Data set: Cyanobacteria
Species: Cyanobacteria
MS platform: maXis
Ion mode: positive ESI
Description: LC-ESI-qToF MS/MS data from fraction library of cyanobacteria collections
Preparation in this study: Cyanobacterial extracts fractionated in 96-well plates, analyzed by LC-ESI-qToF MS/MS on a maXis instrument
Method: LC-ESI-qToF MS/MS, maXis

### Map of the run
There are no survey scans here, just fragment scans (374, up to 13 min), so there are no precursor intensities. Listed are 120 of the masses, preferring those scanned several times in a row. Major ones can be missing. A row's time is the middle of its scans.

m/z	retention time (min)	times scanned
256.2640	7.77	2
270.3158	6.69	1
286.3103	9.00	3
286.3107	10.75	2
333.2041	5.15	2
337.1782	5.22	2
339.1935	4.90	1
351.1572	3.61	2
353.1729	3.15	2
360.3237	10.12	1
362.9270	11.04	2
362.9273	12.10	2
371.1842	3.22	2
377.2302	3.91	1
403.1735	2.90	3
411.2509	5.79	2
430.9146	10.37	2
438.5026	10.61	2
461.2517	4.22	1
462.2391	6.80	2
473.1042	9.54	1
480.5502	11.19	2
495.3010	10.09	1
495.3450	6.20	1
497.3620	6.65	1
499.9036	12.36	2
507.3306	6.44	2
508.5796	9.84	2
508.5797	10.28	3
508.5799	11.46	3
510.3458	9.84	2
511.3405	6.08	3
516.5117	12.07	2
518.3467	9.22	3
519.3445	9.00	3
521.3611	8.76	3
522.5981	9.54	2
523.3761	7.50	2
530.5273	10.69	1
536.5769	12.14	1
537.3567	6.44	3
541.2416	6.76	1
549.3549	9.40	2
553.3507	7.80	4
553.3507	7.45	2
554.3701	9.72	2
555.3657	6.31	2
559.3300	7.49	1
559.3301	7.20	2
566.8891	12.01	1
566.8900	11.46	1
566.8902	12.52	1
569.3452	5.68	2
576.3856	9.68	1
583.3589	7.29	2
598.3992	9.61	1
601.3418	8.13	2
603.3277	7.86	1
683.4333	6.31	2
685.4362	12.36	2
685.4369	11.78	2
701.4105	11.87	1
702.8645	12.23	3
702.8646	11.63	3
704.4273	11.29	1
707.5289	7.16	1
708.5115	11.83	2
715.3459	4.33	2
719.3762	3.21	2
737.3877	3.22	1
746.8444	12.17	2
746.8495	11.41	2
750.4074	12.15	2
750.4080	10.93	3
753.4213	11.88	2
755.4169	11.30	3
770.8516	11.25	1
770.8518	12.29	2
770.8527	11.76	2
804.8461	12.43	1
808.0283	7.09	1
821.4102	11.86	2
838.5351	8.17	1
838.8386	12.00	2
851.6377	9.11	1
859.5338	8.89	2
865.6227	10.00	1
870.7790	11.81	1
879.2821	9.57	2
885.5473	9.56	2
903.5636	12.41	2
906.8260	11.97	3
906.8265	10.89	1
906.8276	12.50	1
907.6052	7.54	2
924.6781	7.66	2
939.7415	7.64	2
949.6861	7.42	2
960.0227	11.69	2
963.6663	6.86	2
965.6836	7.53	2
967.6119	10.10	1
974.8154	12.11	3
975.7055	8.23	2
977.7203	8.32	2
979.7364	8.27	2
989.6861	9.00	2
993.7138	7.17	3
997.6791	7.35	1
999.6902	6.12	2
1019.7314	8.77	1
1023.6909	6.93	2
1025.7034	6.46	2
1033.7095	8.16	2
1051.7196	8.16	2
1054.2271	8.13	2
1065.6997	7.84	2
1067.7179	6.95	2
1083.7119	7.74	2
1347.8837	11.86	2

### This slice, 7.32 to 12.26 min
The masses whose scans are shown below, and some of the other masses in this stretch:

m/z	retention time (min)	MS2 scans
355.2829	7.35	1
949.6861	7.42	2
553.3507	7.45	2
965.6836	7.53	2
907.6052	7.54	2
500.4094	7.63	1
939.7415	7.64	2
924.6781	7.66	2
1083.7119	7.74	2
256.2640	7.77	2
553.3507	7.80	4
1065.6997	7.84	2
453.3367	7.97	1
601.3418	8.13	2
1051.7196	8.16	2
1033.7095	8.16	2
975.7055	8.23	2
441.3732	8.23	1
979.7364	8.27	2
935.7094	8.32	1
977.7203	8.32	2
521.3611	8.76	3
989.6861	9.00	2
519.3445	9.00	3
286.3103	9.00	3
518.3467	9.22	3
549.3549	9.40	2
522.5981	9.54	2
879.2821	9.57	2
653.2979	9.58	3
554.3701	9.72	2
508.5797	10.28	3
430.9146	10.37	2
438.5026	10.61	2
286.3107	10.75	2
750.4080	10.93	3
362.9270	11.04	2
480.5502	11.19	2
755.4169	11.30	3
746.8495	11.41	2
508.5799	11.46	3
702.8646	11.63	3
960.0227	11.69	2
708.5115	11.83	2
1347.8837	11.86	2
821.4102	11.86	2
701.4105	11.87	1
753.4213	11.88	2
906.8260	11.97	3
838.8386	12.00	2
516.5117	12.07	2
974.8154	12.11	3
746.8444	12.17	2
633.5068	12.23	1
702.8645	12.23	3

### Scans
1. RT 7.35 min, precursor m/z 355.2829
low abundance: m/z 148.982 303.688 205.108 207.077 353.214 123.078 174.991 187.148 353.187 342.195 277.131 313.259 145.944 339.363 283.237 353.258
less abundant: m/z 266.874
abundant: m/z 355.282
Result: Ion formula probably C19H40NaO4+. Another ion of the same compound would help confirm this.

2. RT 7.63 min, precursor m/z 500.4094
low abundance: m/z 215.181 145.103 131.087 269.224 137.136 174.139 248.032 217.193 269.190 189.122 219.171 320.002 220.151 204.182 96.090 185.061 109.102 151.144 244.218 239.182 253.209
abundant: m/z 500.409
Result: Ion formula probably C32H54NO3+.

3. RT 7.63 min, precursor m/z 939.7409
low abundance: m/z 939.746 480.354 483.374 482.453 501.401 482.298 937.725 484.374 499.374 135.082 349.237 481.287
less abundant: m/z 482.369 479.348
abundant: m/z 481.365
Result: Ion formula probably C60H100NaO6+.

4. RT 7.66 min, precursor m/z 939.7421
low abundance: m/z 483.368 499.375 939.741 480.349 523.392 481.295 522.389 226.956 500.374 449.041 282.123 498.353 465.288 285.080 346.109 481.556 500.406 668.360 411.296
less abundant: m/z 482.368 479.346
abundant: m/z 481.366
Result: Ion formula probably C60H100NaO6+.

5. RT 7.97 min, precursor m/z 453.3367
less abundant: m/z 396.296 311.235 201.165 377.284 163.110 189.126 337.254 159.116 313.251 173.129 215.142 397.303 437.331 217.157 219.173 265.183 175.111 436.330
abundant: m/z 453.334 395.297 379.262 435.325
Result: Ion formula probably C30H45O3+.
Annotated peaks: m/z 159.116 C12H15+; m/z 163.110 C11H15O+; m/z 175.111 C12H15O+; m/z 189.126 C13H17O+; m/z 201.165 C15H21+; m/z 215.142 C15H19O+; m/z 217.157 C15H21O+; m/z 219.173 C15H23O+; m/z 311.235 C22H31O+; m/z 313.251 C22H33O+; m/z 337.254 C24H33O+; m/z 377.284 C27H37O+ loss of C3H8O2; m/z 379.262 C26H35O2+ loss of C4H10O; m/z 395.297 C27H39O2+ loss of C3H6O; m/z 435.325 C30H43O2+ loss of H2O; m/z 453.334 C30H45O3+ (precursor)

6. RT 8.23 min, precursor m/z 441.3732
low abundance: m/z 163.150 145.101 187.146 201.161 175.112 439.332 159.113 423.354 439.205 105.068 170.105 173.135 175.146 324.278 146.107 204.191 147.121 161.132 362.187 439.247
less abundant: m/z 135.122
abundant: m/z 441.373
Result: Ion formula probably C30H49O2+.

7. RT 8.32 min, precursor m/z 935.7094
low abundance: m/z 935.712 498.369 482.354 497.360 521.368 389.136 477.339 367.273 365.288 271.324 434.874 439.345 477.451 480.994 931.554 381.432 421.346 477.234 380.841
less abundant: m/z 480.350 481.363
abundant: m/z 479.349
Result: Ion formula probably C60H96NaO6+.
Annotated peaks: m/z 521.368 C34H49O4+; m/z 935.712 C60H96NaO6+ (precursor)

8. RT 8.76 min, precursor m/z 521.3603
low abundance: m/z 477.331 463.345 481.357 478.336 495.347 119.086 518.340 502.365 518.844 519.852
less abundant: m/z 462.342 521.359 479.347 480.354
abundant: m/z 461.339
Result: Likely formula C32H50O4 ([M+Na]+, ion C32H50NaO4+).
Annotated peaks: m/z 461.339 C30H46NaO2+ loss of C2H4O2; m/z 479.347 C30H48NaO3+ loss of C2H2O; m/z 521.359 C32H50NaO4+ (precursor)

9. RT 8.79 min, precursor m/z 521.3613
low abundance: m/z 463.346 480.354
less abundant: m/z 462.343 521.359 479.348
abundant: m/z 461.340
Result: Likely formula C32H50O4 ([M+Na]+, ion C32H50NaO4+).
Annotated peaks: m/z 461.340 C30H46NaO2+ loss of C2H4O2; m/z 479.348 C30H48NaO3+ loss of C2H2O; m/z 521.359 C32H50NaO4+ (precursor)

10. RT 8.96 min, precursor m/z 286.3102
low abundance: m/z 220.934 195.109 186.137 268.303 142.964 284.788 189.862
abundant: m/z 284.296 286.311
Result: Ion formula probably C18H40NO+. A better scan would help confirm this.

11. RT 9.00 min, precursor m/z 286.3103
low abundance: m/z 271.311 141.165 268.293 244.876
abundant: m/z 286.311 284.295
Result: Ion formula probably C18H40NO+.

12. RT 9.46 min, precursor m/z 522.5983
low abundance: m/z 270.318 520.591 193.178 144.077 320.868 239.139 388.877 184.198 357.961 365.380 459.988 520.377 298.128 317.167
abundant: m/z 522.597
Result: Ion formula probably C36H76N+.

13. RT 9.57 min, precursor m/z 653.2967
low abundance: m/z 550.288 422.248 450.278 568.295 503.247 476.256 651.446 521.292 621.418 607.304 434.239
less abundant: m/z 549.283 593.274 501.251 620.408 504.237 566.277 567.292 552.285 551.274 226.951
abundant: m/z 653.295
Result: Likely formula C37H40N4O7 ([M+H]+, ion C37H41N4O7+). A better scan would help confirm this.
Annotated peaks: m/z 504.237 C30H34NO6+; m/z 552.285 C34H38N3O4+; m/z 567.292 C34H39N4O4+ loss of C3H2O3; m/z 593.274 C35H37N4O5+ loss of C2H4O2; m/z 653.295 C37H41N4O7+ (precursor)

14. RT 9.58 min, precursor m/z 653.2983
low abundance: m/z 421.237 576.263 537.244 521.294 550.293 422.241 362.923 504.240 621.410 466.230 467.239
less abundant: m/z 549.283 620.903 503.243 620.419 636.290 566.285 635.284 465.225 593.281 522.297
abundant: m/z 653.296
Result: Likely formula C37H40N4O7 ([M+H]+, ion C37H41N4O7+). A better scan would help confirm this.
Annotated peaks: m/z 466.230 C26H32N3O5+; m/z 522.297 C35H40NO3+; m/z 593.281 C35H37N4O5+ loss of C2H4O2; m/z 635.284 C37H39N4O6+ loss of H2O; m/z 653.296 C37H41N4O7+ (precursor)

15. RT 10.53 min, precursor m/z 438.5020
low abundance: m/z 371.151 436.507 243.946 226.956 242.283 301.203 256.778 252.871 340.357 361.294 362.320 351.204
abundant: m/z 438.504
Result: Ion formula probably C30H64N+. A better scan would help confirm this.

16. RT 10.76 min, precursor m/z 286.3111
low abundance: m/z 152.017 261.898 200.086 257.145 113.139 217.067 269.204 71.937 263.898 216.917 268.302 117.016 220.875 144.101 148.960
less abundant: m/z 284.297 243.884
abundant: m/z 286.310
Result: The ion is C18H40NO+. A better scan would help confirm this.

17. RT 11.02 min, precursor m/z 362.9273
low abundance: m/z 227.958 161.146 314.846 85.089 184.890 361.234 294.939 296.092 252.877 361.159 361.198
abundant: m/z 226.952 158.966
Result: Likely salt cluster ion.

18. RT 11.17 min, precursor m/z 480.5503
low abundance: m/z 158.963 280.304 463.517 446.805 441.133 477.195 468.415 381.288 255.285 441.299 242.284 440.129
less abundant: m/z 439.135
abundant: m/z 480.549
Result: Ion formula probably C33H70N+. A better scan would help confirm this.

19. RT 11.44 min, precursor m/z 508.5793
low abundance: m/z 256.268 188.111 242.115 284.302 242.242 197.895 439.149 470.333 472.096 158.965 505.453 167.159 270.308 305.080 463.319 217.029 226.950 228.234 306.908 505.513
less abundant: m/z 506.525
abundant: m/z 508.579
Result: Ion formula probably C35H74N+. A better scan would help confirm this.

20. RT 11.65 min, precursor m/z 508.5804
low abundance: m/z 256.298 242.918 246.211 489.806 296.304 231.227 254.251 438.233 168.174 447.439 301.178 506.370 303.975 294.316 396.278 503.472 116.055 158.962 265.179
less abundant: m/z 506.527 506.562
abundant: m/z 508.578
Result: Ion formula probably C35H74N+. A better scan would help confirm this.

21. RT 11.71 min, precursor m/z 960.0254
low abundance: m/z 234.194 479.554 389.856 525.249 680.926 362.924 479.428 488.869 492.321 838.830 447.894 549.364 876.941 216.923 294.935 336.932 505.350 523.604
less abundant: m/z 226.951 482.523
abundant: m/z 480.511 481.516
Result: Ion formula probably C64H131N2O2+. Another ion of the same compound would help confirm this. Some main peaks are unassigned, so the spectrum may be mixed.

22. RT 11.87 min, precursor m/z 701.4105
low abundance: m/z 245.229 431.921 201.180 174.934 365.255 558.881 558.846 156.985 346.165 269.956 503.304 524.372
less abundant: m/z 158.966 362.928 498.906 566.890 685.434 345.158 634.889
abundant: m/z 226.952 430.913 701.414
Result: Ion formula probably C42H63KO4P+. Another ion of the same compound would help confirm this. Some main peaks are unassigned, so the spectrum may be mixed.

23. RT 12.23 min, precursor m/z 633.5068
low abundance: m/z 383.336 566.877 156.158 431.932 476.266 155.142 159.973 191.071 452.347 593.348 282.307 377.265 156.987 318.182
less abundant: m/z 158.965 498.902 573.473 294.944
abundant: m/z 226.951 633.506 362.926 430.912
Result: Likely inorganic or metal-containing ion. A better scan would help confirm this.

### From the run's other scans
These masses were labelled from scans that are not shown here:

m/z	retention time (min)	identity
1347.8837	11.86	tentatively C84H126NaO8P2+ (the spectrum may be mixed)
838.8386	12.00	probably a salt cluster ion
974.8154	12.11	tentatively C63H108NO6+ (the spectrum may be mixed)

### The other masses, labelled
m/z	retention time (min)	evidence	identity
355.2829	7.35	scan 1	tentatively C19H40NaO4+
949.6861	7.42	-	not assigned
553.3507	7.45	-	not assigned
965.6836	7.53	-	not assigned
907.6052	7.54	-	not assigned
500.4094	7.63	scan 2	tentatively C32H54NO3+
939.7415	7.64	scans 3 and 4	tentatively C60H100NaO6+
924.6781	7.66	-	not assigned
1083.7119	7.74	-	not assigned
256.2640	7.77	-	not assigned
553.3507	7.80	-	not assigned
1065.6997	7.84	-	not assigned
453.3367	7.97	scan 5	tentatively C30H45O3+
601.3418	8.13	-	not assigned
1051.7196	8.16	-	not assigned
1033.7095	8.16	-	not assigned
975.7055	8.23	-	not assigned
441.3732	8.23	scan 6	tentatively C30H49O2+
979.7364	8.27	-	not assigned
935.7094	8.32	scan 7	tentatively C60H96NaO6+
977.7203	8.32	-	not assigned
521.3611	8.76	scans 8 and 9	probably C32H50O4 [M+Na]+
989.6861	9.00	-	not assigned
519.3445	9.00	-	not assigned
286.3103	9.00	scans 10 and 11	tentatively C18H40NO+
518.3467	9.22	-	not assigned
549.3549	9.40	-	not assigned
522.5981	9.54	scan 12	tentatively C36H76N+
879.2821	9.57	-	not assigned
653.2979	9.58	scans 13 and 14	probably C37H40N4O7 [M+H]+
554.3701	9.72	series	likely an ethoxylated polymer, one of a series with steps of C2H4O
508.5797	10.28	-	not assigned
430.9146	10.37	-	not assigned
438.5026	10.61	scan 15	tentatively C30H64N+
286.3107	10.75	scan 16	probably C18H40NO+
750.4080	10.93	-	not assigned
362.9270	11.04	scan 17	probably a salt cluster ion
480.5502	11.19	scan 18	tentatively C33H70N+
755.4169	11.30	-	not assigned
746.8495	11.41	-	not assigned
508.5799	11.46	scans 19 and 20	tentatively C35H74N+
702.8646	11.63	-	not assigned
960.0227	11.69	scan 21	tentatively C64H131N2O2+ (the spectrum may be mixed)
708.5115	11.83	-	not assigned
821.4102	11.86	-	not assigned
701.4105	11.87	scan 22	tentatively C42H63KO4P+ (the spectrum may be mixed)
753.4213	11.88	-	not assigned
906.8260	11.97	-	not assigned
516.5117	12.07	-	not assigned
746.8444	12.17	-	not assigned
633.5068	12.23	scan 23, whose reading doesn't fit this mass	not assigned
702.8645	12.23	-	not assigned